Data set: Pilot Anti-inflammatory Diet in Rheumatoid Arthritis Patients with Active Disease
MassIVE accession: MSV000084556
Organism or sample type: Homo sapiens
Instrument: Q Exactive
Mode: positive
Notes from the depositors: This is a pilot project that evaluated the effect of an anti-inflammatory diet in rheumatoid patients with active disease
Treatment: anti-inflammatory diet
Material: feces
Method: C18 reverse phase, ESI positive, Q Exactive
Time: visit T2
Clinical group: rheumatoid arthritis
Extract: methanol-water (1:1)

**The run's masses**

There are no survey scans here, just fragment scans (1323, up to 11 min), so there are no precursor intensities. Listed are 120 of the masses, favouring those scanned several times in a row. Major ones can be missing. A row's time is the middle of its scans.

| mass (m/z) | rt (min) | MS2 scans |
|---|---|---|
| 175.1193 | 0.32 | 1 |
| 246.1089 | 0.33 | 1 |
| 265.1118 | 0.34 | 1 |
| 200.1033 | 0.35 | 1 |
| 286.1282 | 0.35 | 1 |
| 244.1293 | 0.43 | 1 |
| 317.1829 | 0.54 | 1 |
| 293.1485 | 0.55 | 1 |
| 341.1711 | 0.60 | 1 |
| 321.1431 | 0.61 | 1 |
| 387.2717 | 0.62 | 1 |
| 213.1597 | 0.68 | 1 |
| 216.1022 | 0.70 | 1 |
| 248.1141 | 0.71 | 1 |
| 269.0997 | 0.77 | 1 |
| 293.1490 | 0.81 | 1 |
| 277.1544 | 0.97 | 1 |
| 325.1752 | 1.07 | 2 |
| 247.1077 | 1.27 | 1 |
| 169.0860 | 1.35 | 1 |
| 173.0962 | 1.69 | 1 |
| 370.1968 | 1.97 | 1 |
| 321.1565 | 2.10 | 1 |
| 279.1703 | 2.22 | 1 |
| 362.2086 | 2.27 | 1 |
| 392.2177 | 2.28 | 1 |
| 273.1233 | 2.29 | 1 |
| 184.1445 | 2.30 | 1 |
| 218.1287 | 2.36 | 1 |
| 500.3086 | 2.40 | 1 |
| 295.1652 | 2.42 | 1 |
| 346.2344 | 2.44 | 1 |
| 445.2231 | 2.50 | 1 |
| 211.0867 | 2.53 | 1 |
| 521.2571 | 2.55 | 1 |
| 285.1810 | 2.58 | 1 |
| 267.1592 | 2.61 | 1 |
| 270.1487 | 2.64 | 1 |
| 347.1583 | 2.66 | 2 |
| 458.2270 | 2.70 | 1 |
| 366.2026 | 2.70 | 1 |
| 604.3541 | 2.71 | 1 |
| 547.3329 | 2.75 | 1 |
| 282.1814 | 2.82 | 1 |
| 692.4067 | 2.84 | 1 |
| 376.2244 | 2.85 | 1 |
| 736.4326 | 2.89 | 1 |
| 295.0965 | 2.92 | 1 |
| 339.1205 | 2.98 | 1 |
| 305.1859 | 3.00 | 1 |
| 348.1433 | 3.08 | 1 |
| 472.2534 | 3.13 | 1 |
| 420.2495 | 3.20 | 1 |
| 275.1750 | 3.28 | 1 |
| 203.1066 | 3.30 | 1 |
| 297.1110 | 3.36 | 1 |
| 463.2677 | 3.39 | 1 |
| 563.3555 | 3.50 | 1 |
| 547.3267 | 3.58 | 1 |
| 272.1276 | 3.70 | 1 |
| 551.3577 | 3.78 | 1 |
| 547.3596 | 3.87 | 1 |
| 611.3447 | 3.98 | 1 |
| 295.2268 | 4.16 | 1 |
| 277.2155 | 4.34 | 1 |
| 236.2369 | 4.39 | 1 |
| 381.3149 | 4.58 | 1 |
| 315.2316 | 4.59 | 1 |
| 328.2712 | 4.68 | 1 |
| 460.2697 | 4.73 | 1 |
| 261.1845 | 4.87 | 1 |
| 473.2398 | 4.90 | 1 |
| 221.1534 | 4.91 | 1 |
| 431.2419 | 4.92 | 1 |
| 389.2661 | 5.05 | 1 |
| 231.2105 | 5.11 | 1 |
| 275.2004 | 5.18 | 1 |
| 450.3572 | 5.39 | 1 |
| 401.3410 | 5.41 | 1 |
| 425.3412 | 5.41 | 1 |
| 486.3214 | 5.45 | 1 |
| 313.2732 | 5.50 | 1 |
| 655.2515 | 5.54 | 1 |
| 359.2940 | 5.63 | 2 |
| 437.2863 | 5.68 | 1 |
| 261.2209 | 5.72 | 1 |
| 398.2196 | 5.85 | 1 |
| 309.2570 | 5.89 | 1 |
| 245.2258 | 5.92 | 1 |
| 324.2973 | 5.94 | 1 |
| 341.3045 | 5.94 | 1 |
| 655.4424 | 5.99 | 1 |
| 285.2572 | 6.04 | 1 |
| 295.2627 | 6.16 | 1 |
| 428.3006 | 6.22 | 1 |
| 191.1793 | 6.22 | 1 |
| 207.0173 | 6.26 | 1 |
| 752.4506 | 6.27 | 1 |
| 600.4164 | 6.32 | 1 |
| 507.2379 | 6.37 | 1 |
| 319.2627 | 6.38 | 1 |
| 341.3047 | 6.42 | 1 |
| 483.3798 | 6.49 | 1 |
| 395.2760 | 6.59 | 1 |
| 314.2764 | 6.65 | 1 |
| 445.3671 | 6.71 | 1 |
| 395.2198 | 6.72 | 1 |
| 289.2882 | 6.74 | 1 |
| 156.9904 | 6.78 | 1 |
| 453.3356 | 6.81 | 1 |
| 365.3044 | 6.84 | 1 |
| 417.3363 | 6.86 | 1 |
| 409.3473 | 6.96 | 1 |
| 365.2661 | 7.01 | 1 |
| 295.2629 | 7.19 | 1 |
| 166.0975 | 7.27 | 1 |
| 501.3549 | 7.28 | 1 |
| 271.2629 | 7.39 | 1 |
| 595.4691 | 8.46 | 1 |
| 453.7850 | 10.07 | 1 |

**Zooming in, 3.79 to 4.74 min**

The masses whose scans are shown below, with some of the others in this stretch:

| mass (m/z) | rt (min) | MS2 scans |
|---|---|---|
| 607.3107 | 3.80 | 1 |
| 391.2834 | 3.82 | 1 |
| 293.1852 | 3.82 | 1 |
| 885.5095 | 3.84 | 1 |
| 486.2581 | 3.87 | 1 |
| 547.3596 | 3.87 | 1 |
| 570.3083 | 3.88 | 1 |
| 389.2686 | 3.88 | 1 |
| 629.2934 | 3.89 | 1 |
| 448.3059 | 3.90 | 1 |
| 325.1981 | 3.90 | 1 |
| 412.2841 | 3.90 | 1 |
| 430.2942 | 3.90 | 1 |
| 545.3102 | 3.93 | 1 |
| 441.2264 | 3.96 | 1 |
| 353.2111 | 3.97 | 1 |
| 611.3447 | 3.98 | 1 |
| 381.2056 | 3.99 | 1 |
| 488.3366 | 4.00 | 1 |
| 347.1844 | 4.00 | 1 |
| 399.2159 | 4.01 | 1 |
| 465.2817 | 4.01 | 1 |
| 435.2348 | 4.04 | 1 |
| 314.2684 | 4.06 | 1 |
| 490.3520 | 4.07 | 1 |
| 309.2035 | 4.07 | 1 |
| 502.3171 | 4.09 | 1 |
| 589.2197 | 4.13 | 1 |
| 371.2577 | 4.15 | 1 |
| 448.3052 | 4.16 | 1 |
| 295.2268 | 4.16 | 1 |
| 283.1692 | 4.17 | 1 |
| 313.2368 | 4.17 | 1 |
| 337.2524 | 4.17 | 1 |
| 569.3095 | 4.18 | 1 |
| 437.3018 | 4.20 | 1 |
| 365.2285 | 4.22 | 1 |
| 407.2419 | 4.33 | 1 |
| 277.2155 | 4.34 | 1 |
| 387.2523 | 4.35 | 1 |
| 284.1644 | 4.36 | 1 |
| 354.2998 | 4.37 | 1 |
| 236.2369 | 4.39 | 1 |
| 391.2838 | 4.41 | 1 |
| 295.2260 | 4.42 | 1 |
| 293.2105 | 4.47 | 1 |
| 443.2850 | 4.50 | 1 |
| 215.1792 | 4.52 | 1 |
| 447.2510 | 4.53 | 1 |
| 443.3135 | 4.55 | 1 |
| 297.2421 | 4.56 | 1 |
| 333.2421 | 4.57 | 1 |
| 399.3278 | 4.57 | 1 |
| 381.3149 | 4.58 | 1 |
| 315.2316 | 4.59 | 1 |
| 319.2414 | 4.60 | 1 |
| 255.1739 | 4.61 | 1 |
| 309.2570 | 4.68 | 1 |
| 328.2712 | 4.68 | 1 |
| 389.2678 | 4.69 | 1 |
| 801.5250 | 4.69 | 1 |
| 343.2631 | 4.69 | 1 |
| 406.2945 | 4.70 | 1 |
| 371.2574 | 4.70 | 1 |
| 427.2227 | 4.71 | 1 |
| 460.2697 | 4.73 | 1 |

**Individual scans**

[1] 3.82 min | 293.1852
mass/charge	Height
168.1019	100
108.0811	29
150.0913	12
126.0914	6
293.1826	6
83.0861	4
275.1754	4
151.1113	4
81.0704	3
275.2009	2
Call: The ion is C16H25N2O3+. Estimated probability 0.98.
Annotated peaks:
m/z 83.0861 C6H11+
m/z 108.0811 C7H10N+
m/z 126.0914 C7H12NO+
m/z 150.0913 C9H12NO+
m/z 168.1019 C9H14NO2+

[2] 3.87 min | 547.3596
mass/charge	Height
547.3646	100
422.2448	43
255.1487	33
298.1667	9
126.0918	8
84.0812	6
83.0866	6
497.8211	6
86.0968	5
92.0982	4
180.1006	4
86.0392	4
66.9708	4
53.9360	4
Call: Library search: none. Formula: undetermined. By mass alone: 126.0918 C7H12NO+, 86.0968 C5H12N+, 84.0812 C5H10N+.

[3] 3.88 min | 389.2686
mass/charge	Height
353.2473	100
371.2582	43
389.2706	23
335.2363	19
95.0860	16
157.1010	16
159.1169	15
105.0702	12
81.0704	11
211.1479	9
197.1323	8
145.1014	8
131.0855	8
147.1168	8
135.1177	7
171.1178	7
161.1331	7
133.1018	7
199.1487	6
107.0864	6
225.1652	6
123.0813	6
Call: The ion is C24H37O4+. Estimated probability 1.00. Class: Steroids and steroid derivatives.
Annotated peaks:
m/z 81.0704 C6H9+
m/z 95.0860 C7H11+
m/z 105.0702 C8H9+
m/z 107.0864 C8H11+
m/z 123.0813 C8H11O+
m/z 131.0855 C10H11+
m/z 133.1018 C10H13+
m/z 135.1177 C10H15+
m/z 145.1014 C11H13+
m/z 147.1168 C11H15+
m/z 157.1010 C12H13+
m/z 159.1169 C12H15+
m/z 161.1331 C12H17+
m/z 171.1178 C13H15+
m/z 197.1323 C15H17+
m/z 199.1487 C15H19+
m/z 211.1479 C16H19+
m/z 225.1652 C17H21+
m/z 335.2363 C24H31O+ (3 H2O lost)
m/z 353.2473 C24H33O2+ (2 H2O lost)
m/z 371.2582 C24H35O3+ (H2O lost)
m/z 389.2706 C24H37O4+ precursor

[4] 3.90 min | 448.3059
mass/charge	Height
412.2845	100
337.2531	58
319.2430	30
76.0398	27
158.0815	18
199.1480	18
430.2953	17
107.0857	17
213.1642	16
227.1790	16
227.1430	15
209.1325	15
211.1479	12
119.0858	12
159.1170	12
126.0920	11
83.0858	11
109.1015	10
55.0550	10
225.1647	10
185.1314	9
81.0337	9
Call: The ion is C26H42NO5+. Estimated probability 1.00. Class: Steroids and steroid derivatives.
Annotated peaks:
m/z 55.0550 C4H7+
m/z 76.0398 C2H6NO2+
m/z 81.0337 C5H5O+
m/z 83.0858 C6H11+
m/z 107.0857 C8H11+
m/z 109.1015 C8H13+
m/z 119.0858 C9H11+
m/z 126.0920 C7H12NO+
m/z 158.0815 C7H12NO3+
m/z 159.1170 C12H15+
m/z 199.1480 C15H19+
m/z 209.1325 C16H17+
m/z 211.1479 C16H19+
m/z 213.1642 C16H21+
m/z 225.1647 C17H21+
m/z 227.1430 C16H19O+
m/z 227.1790 C17H23+
m/z 319.2430 C24H31+
m/z 337.2531 C24H33O+
m/z 412.2845 C26H38NO3+ (2 H2O lost)
m/z 430.2953 C26H40NO4+ (H2O lost)

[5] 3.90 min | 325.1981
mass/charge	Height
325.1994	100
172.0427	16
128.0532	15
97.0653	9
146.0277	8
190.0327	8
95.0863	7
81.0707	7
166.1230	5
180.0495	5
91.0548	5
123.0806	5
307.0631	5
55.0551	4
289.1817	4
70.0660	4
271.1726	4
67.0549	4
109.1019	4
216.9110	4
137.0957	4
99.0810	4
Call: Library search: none. Formula: undetermined. By mass alone: 123.0806 C8H11O+, 109.1019 C8H13+, 99.0810 C6H11O+, 97.0653 C6H9O+, 95.0863 C7H11+, 91.0548 C7H7+, 81.0707 C6H9+, 67.0549 C5H7+. Possible markers: 91.0548 (benzyl or tropylium).

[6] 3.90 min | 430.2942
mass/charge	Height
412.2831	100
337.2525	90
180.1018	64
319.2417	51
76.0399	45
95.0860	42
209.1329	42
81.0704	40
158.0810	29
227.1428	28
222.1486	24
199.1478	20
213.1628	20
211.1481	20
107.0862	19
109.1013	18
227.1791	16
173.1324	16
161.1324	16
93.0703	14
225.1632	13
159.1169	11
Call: The ion is C26H40NO4+. Estimated probability 1.00. Class: Steroids and steroid derivatives.
Annotated peaks:
m/z 76.0399 C2H6NO2+
m/z 81.0704 C6H9+
m/z 93.0703 C7H9+
m/z 95.0860 C7H11+
m/z 107.0862 C8H11+
m/z 109.1013 C8H13+
m/z 158.0810 C7H12NO3+
m/z 159.1169 C12H15+
m/z 161.1324 C12H17+
m/z 173.1324 C13H17+
m/z 180.1018 C10H14NO2+
m/z 199.1478 C15H19+
m/z 209.1329 C16H17+
m/z 211.1481 C16H19+
m/z 222.1486 C13H20NO2+
m/z 225.1632 C17H21+
m/z 227.1428 C16H19O+
m/z 227.1791 C17H23+
m/z 319.2417 C24H31+
m/z 337.2525 C24H33O+ (C2H7NO3 lost)

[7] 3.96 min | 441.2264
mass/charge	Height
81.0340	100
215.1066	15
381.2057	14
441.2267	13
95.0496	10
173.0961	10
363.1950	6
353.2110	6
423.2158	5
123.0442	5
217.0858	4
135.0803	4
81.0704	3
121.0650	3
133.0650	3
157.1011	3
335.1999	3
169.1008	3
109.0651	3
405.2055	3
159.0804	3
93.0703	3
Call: The ion is C26H33O6+. Estimated probability 0.97.
Annotated peaks:
m/z 81.0340 C5H5O+
m/z 95.0496 C6H7O+
m/z 123.0442 C7H7O2+
m/z 135.0803 C9H11O+
m/z 173.0961 C12H13O+
m/z 215.1066 C14H15O2+
m/z 217.0858 C13H13O3+
m/z 353.2110 C23H29O3+ (C3H4O3 lost)
m/z 363.1950 C24H27O3+ (C2H6O3 lost)
m/z 381.2057 C24H29O4+ (C2H4O2 lost)
m/z 423.2158 C26H31O5+ (H2O lost)
m/z 441.2267 C26H33O6+ precursor

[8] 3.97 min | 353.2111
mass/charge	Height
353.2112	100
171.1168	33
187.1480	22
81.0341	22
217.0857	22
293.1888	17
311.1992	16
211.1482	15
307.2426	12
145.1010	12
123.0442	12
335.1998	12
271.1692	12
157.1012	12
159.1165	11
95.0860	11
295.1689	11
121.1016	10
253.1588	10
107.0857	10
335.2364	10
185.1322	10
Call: Tentative composition C23H29O3+. Estimated probability 0.70.
Annotated peaks:
m/z 81.0341 C5H5O+
m/z 95.0860 C7H11+
m/z 107.0857 C8H11+
m/z 121.1016 C9H13+
m/z 123.0442 C7H7O2+
m/z 145.1010 C11H13+
m/z 157.1012 C12H13+
m/z 159.1165 C12H15+
m/z 171.1168 C13H15+
m/z 185.1322 C14H17+
m/z 187.1480 C14H19+
m/z 211.1482 C16H19+
m/z 217.0857 C13H13O3+
m/z 253.1588 C18H21O+
m/z 271.1692 C18H23O2+ (C5H6O lost)
m/z 295.1689 C20H23O2+ (C3H6O lost)
m/z 335.1998 C23H27O2+ (H2O lost)
m/z 353.2112 C23H29O3+ precursor

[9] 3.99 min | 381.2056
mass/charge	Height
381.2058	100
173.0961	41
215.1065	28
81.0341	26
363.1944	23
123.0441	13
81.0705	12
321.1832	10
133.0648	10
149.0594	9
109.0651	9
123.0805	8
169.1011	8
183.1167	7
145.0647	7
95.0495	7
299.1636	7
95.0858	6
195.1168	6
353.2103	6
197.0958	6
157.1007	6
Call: The ion is C24H29O4+. Estimated probability 0.99.
Annotated peaks:
m/z 81.0341 C5H5O+
m/z 81.0705 C6H9+
m/z 95.0495 C6H7O+
m/z 95.0858 C7H11+
m/z 109.0651 C7H9O+
m/z 123.0441 C7H7O2+
m/z 123.0805 C8H11O+
m/z 133.0648 C9H9O+
m/z 145.0647 C10H9O+
m/z 149.0594 C9H9O2+
m/z 157.1007 C12H13+
m/z 169.1011 C13H13+
m/z 173.0961 C12H13O+
m/z 183.1167 C14H15+
m/z 195.1168 C15H15+
m/z 197.0958 C14H13O+
m/z 215.1065 C14H15O2+
m/z 299.1636 C19H23O3+ (C5H6O lost)
m/z 353.2103 C23H29O3+ (CO lost)
m/z 381.2058 C24H29O4+ precursor

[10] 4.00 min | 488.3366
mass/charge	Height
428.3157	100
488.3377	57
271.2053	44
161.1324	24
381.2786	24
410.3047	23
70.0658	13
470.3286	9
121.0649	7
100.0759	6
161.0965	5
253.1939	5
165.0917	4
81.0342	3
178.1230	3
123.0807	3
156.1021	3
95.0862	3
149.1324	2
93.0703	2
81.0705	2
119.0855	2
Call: The ion is C29H46NO5+. Estimated probability 1.00. Class: Steroids and steroid derivatives.
Annotated peaks:
m/z 70.0658 C4H8N+
m/z 100.0759 C5H10NO+
m/z 121.0649 C8H9O+
m/z 161.0965 C11H13O+
m/z 161.1324 C12H17+
m/z 271.2053 C19H27O+
m/z 381.2786 C26H37O2+
m/z 410.3047 C27H40NO2+ (C2H6O3 lost)
m/z 428.3157 C27H42NO3+ (C2H4O2 lost)
m/z 470.3286 C29H44NO4+ (H2O lost)
m/z 488.3377 C29H46NO5+ precursor

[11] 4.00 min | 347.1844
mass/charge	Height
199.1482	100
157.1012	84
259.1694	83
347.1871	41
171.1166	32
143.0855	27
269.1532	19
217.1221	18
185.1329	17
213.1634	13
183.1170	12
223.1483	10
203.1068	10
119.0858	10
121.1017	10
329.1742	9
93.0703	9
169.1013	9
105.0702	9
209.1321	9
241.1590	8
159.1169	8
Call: Precursor ion composition C20H27O5+; no structure assigned.
Annotated peaks:
m/z 93.0703 C7H9+
m/z 105.0702 C8H9+
m/z 119.0858 C9H11+
m/z 121.1017 C9H13+
m/z 143.0855 C11H11+
m/z 157.1012 C12H13+
m/z 159.1169 C12H15+
m/z 169.1013 C13H13+
m/z 171.1166 C13H15+
m/z 183.1170 C14H15+
m/z 185.1329 C14H17+
m/z 199.1482 C15H19+
m/z 203.1068 C13H15O2+
m/z 209.1321 C16H17+
m/z 213.1634 C16H21+
m/z 217.1221 C14H17O2+
m/z 223.1483 C17H19+
m/z 241.1590 C17H21O+
m/z 259.1694 C17H23O2+ (C3H4O3 lost)
m/z 269.1532 C18H21O2+ (C2H6O3 lost)
m/z 329.1742 C20H25O4+ (H2O lost)
m/z 347.1871 C20H27O5+ precursor

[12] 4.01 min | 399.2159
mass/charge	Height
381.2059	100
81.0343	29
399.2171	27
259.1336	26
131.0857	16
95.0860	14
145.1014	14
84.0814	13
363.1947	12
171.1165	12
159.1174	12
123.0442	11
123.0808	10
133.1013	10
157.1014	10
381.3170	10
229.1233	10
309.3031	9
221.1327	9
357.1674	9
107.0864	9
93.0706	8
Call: The ion is best explained as C24H31O5+.
Annotated peaks:
m/z 81.0343 C5H5O+
m/z 93.0706 C7H9+
m/z 95.0860 C7H11+
m/z 107.0864 C8H11+
m/z 123.0442 C7H7O2+
m/z 123.0808 C8H11O+
m/z 131.0857 C10H11+
m/z 133.1013 C10H13+
m/z 145.1014 C11H13+
m/z 157.1014 C12H13+
m/z 159.1174 C12H15+
m/z 171.1165 C13H15+
m/z 221.1327 C17H17+
m/z 229.1233 C15H17O2+
m/z 259.1336 C16H19O3+
m/z 363.1947 C24H27O3+ (2 H2O lost)
m/z 381.2059 C24H29O4+ (H2O lost)
m/z 399.2171 C24H31O5+ precursor

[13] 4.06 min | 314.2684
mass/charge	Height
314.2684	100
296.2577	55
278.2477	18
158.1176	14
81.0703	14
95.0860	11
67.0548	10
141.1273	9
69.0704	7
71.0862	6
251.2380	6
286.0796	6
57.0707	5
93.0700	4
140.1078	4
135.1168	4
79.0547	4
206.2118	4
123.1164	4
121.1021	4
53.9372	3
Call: Ion C18H36NO3+, likely [M+H]+ of C18H35NO3; structure open. Estimated probability 0.81.
Structure candidates for C18H35NO3 [M+H]+, most likely first:
Prosopinine, CCC(=O)CCCCCCCCCC1CCC(O)C(CO)N1, p=0.10
CC1NC(CCCCCCCCCCCC(=O)O)CCC1O, p=0.06
something else, p=0.84
Annotated peaks:
m/z 57.0707 C4H9+
m/z 67.0548 C5H7+
m/z 69.0704 C5H9+
m/z 71.0862 C5H11+
m/z 79.0547 C6H7+
m/z 81.0703 C6H9+
m/z 93.0700 C7H9+
m/z 95.0860 C7H11+
m/z 121.1021 C9H13+
m/z 123.1164 C9H15+
m/z 135.1168 C10H15+
m/z 140.1078 C8H14NO+
m/z 141.1273 C9H17O+
m/z 158.1176 C8H16NO2+
m/z 251.2380 C17H31O+ (CH5NO2 lost)
m/z 278.2477 C18H32NO+ (2 H2O lost)
m/z 296.2577 C18H34NO2+ (H2O lost)
m/z 314.2684 C18H36NO3+ precursor

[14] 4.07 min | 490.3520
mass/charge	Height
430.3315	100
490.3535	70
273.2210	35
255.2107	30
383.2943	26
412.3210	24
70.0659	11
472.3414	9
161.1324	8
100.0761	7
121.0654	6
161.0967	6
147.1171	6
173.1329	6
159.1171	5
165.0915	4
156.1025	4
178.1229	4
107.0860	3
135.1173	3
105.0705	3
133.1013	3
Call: The ion is C29H48NO5+. Estimated probability 1.00. Class: Steroids and steroid derivatives.
Annotated peaks:
m/z 70.0659 C4H8N+
m/z 100.0761 C5H10NO+
m/z 121.0654 C8H9O+
m/z 147.1171 C11H15+
m/z 159.1171 C12H15+
m/z 161.0967 C11H13O+
m/z 161.1324 C12H17+
m/z 165.0915 C10H13O2+
m/z 173.1329 C13H17+
m/z 255.2107 C19H27+
m/z 273.2210 C19H29O+
m/z 383.2943 C26H39O2+
m/z 412.3210 C27H42NO2+ (C2H6O3 lost)
m/z 430.3315 C27H44NO3+ (C2H4O2 lost)
m/z 472.3414 C29H46NO4+ (H2O lost)
m/z 490.3535 C29H48NO5+ precursor

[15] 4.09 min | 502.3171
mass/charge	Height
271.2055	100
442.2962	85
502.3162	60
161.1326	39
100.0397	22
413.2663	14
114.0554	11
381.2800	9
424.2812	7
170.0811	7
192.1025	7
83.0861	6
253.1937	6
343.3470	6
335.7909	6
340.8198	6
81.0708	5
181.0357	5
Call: Ion C29H44NO6+, likely [M+H]+ of C29H43NO6; structure open. Estimated probability 0.94. Class: Steroids and steroid derivatives.
Annotated peaks:
m/z 81.0708 C6H9+
m/z 83.0861 C6H11+
m/z 100.0397 C4H6NO2+
m/z 114.0554 C5H8NO2+
m/z 161.1326 C12H17+
m/z 170.0811 C8H12NO3+
m/z 192.1025 C11H14NO2+
m/z 271.2055 C19H27O+
m/z 381.2800 C26H37O2+
m/z 442.2962 C27H40NO4+ (C2H4O2 lost)
m/z 502.3162 C29H44NO6+ precursor

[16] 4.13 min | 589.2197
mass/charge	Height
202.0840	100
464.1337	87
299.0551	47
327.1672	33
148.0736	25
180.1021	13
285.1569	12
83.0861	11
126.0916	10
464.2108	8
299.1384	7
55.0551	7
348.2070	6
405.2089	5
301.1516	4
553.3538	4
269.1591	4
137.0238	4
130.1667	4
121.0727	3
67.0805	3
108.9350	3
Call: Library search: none. Formula: undetermined. By mass alone: 126.0916 C7H12NO+, 83.0861 C6H11+.

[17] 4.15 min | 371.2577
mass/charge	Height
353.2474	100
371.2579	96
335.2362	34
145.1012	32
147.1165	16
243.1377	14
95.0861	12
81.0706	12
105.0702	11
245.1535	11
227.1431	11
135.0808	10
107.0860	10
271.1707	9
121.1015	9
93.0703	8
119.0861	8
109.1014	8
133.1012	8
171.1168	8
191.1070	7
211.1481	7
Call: The ion is C24H35O3+. Estimated probability 1.00. Class: Steroids and steroid derivatives.
Annotated peaks:
m/z 81.0706 C6H9+
m/z 93.0703 C7H9+
m/z 95.0861 C7H11+
m/z 105.0702 C8H9+
m/z 107.0860 C8H11+
m/z 109.1014 C8H13+
m/z 119.0861 C9H11+
m/z 121.1015 C9H13+
m/z 133.1012 C10H13+
m/z 135.0808 C9H11O+
m/z 145.1012 C11H13+
m/z 147.1165 C11H15+
m/z 171.1168 C13H15+
m/z 191.1070 C12H15O2+
m/z 211.1481 C16H19+
m/z 227.1431 C16H19O+
m/z 243.1377 C16H19O2+
m/z 245.1535 C16H21O2+
m/z 271.1707 C18H23O2+
m/z 335.2362 C24H31O+ (2 H2O lost)
m/z 353.2474 C24H33O2+ (H2O lost)
m/z 371.2579 C24H35O3+ precursor

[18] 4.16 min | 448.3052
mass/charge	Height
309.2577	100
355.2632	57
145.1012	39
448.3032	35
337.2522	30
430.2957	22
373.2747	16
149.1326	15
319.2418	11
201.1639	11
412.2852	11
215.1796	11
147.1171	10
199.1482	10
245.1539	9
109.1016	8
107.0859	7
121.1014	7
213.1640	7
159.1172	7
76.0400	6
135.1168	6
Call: The ion is C26H42NO5+. Estimated probability 1.00. Class: Steroids and steroid derivatives.
Annotated peaks:
m/z 76.0400 C2H6NO2+
m/z 107.0859 C8H11+
m/z 109.1016 C8H13+
m/z 121.1014 C9H13+
m/z 135.1168 C10H15+
m/z 145.1012 C11H13+
m/z 147.1171 C11H15+
m/z 149.1326 C11H17+
m/z 159.1172 C12H15+
m/z 199.1482 C15H19+
m/z 201.1639 C15H21+
m/z 213.1640 C16H21+
m/z 215.1796 C16H23+
m/z 245.1539 C16H21O2+
m/z 309.2577 C23H33+
m/z 319.2418 C24H31+
m/z 337.2522 C24H33O+
m/z 355.2632 C24H35O2+ (C2H7NO3 lost)
m/z 373.2747 C24H37O3+ (C2H5NO2 lost)
m/z 412.2852 C26H38NO3+ (2 H2O lost)
m/z 430.2957 C26H40NO4+ (H2O lost)
m/z 448.3032 C26H42NO5+ precursor

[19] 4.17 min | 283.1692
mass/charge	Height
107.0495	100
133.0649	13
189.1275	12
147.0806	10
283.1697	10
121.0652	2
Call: The ion is C19H23O2+. Estimated probability 1.00.
Annotated peaks:
m/z 107.0495 C7H7O+
m/z 133.0649 C9H9O+
m/z 147.0806 C10H11O+
m/z 189.1275 C13H17O+ (C6H6O lost)
m/z 283.1697 C19H23O2+ precursor

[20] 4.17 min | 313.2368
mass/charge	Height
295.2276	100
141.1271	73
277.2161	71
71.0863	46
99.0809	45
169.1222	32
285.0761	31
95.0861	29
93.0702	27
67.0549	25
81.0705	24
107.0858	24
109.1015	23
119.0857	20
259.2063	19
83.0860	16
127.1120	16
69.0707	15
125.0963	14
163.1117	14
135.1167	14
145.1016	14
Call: Level 3: related to FA 18:2;O, with +O (+15.9949 Da). Ion C18H33O4+, neutral C18H32O4. The formula is firmer than the structure.
Annotated peaks:
m/z 67.0549 C5H7+
m/z 69.0707 C5H9+
m/z 71.0863 C5H11+
m/z 81.0705 C6H9+
m/z 83.0860 C6H11+
m/z 93.0702 C7H9+
m/z 95.0861 C7H11+
m/z 99.0809 C6H11O+
m/z 107.0858 C8H11+
m/z 109.1015 C8H13+
m/z 119.0857 C9H11+
m/z 125.0963 C8H13O+
m/z 127.1120 C8H15O+
m/z 135.1167 C10H15+
m/z 145.1016 C11H13+
m/z 163.1117 C11H15O+
m/z 169.1222 C10H17O2+
m/z 259.2063 C18H27O+ (3 H2O lost)
m/z 277.2161 C18H29O2+ (2 H2O lost)
m/z 295.2276 C18H31O3+ (H2O lost)

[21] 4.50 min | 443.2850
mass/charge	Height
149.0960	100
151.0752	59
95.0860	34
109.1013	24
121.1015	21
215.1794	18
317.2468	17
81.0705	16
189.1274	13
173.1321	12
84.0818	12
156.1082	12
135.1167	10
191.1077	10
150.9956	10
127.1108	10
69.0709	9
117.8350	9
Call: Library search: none. Formula: undetermined. By mass alone: 173.1321 C13H17+, 135.1167 C10H15+, 121.1015 C9H13+, 109.1013 C8H13+, 95.0860 C7H11+, 81.0705 C6H9+.

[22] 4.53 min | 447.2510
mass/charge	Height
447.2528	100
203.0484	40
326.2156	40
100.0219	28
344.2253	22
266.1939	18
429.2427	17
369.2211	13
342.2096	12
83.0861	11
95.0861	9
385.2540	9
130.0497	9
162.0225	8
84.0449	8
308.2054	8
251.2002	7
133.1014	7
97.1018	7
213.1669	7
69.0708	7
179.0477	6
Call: Tentative composition C21H39N2O6S+. Estimated probability 0.59.
Annotated peaks:
m/z 69.0708 C5H9+
m/z 83.0861 C6H11+
m/z 84.0449 C4H6NO+
m/z 95.0861 C7H11+
m/z 97.1018 C7H13+
m/z 100.0219 C4H6NS+
m/z 130.0497 C5H8NO3+
m/z 133.1014 C10H13+
m/z 162.0225 C5H8NO3S+
m/z 203.0484 C7H11N2O3S+
m/z 213.1669 C13H25S+
m/z 251.2002 C16H27O2+
m/z 266.1939 C16H28NS+
m/z 308.2054 C18H30NOS+
m/z 326.2156 C18H32NO2S+
m/z 342.2096 C18H32NO3S+
m/z 344.2253 C18H34NO3S+
m/z 369.2211 C19H33N2O3S+ (C2H6O3 lost)
m/z 385.2540 C20H37N2O3S+ (CH2O3 lost)
m/z 429.2427 C21H37N2O5S+ (H2O lost)
m/z 447.2528 C21H39N2O6S+ precursor

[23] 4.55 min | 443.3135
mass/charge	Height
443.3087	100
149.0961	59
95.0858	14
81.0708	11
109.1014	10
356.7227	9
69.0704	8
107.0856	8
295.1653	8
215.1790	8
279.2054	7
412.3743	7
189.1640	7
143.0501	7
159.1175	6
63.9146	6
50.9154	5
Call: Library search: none. Candidate ion formulas, none certain: C28H43O4+ 0.14. By mass alone: 159.1175 C12H15+, 149.0961 C10H13O+, 109.1014 C8H13+, 107.0856 C8H11+, 95.0858 C7H11+, 69.0704 C5H9+.

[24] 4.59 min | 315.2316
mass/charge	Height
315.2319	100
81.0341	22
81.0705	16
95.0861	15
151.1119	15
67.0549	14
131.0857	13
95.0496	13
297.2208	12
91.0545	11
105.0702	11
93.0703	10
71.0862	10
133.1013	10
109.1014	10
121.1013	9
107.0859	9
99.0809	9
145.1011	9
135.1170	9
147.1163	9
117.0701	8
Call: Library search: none. Formula: undetermined. Precursor loses H2O to 297.2208. By mass alone: 151.1119 C10H15O+, 145.1011 C11H13+, 135.1170 C10H15+, 133.1013 C10H13+, 131.0857 C10H11+, 121.1013 C9H13+, 117.0701 C9H9+, 109.1014 C8H13+, 107.0859 C8H11+, 105.0702 C8H9+, 99.0809 C6H11O+, 95.0861 C7H11+, 95.0496 C6H7O+, 93.0703 C7H9+, 91.0545 C7H7+, 81.0705 C6H9+, 81.0341 C5H5O+, 71.0862 C5H11+, 67.0549 C5H7+. Possible markers: 91.0545 (benzyl or tropylium).

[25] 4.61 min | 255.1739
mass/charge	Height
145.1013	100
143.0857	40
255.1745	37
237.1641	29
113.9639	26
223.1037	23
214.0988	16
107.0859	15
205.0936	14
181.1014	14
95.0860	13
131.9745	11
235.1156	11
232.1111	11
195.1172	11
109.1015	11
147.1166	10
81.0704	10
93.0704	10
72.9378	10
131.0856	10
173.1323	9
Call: Tentative composition C18H23O+. Estimated probability 0.50.
Annotated peaks:
m/z 81.0704 C6H9+
m/z 93.0704 C7H9+
m/z 95.0860 C7H11+
m/z 107.0859 C8H11+
m/z 109.1015 C8H13+
m/z 131.0856 C10H11+
m/z 143.0857 C11H11+
m/z 145.1013 C11H13+
m/z 147.1166 C11H15+
m/z 173.1323 C13H17+ (C5H6O lost)
m/z 181.1014 C14H13+ (C4H10O lost)
m/z 195.1172 C15H15+ (C3H8O lost)
m/z 237.1641 C18H21+ (H2O lost)
m/z 255.1745 C18H23O+ precursor

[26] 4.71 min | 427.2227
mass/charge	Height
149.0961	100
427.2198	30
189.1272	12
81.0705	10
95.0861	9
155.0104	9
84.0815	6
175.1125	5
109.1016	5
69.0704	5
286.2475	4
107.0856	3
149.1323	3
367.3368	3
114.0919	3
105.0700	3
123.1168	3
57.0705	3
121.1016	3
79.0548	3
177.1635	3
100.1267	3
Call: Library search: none. Candidate ion formulas, none certain: C24H31N2O5+ 0.50. Top candidate: [M+H]+ of C24H30N2O5. If C24H31N2O5+: assigned product ions: 189.1272 C13H17O+, 175.1125 C12H15O+, 149.0961 C10H13O+, 109.1016 C8H13+, 95.0861 C7H11+, 84.0815 C5H10N+, 81.0705 C6H9+, 69.0704 C5H9+.

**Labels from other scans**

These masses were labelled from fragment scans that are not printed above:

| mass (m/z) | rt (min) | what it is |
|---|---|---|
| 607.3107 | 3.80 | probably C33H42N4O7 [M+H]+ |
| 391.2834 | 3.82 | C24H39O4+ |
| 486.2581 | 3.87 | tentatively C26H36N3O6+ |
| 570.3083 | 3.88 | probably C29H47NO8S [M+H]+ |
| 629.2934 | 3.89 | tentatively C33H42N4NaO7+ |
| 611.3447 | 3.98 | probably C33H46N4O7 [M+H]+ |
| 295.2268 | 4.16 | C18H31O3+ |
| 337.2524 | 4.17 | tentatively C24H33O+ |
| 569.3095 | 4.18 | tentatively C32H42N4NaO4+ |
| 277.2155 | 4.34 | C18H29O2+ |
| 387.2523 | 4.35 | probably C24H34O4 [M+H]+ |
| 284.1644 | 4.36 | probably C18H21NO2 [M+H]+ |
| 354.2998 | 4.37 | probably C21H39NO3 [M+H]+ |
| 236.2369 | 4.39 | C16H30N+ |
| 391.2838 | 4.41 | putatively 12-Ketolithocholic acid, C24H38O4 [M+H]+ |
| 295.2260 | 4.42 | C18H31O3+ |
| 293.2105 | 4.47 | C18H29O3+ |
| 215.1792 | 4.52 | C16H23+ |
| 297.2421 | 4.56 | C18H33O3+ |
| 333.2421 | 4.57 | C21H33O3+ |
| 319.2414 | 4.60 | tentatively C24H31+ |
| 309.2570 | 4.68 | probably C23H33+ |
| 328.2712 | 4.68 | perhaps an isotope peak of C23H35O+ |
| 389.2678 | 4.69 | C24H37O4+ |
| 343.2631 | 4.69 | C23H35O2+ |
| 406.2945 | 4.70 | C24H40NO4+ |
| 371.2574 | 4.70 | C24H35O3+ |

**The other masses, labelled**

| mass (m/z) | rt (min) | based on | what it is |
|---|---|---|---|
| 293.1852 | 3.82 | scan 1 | C16H25N2O3+ |
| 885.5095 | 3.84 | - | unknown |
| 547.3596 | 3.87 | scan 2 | unknown |
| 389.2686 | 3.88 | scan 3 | C24H37O4+ |
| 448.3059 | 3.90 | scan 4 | C26H42NO5+ |
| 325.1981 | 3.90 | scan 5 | unknown |
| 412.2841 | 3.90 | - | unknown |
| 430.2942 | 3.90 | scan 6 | C26H40NO4+ |
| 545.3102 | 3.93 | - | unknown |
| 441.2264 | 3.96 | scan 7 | C26H33O6+ |
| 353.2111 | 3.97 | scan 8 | tentatively C23H29O3+ |
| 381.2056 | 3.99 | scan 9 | C24H29O4+ |
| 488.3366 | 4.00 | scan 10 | C29H46NO5+ |
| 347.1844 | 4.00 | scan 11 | C20H27O5+ |
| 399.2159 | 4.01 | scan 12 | C24H31O5+ |
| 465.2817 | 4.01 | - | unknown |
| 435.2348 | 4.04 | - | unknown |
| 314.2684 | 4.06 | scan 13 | probably C18H35NO3 [M+H]+ |
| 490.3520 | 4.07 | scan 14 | C29H48NO5+ |
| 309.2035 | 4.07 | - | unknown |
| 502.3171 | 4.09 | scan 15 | probably C29H43NO6 [M+H]+ |
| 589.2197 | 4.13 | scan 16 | unknown |
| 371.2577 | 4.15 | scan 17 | C24H35O3+ |
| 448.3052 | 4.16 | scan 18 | C26H42NO5+ |
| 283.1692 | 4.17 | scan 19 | C19H23O2+ |
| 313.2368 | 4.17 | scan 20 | C18H33O4+ |
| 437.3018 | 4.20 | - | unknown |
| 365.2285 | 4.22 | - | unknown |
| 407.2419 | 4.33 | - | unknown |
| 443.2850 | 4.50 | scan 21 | unknown |
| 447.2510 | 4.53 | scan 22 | tentatively C21H39N2O6S+ |
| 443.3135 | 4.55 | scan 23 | unknown |
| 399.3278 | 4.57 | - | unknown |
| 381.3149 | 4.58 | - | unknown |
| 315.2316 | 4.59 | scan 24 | unknown |
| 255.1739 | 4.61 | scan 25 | tentatively C18H23O+ |
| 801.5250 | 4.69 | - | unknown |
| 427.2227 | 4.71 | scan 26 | unknown |
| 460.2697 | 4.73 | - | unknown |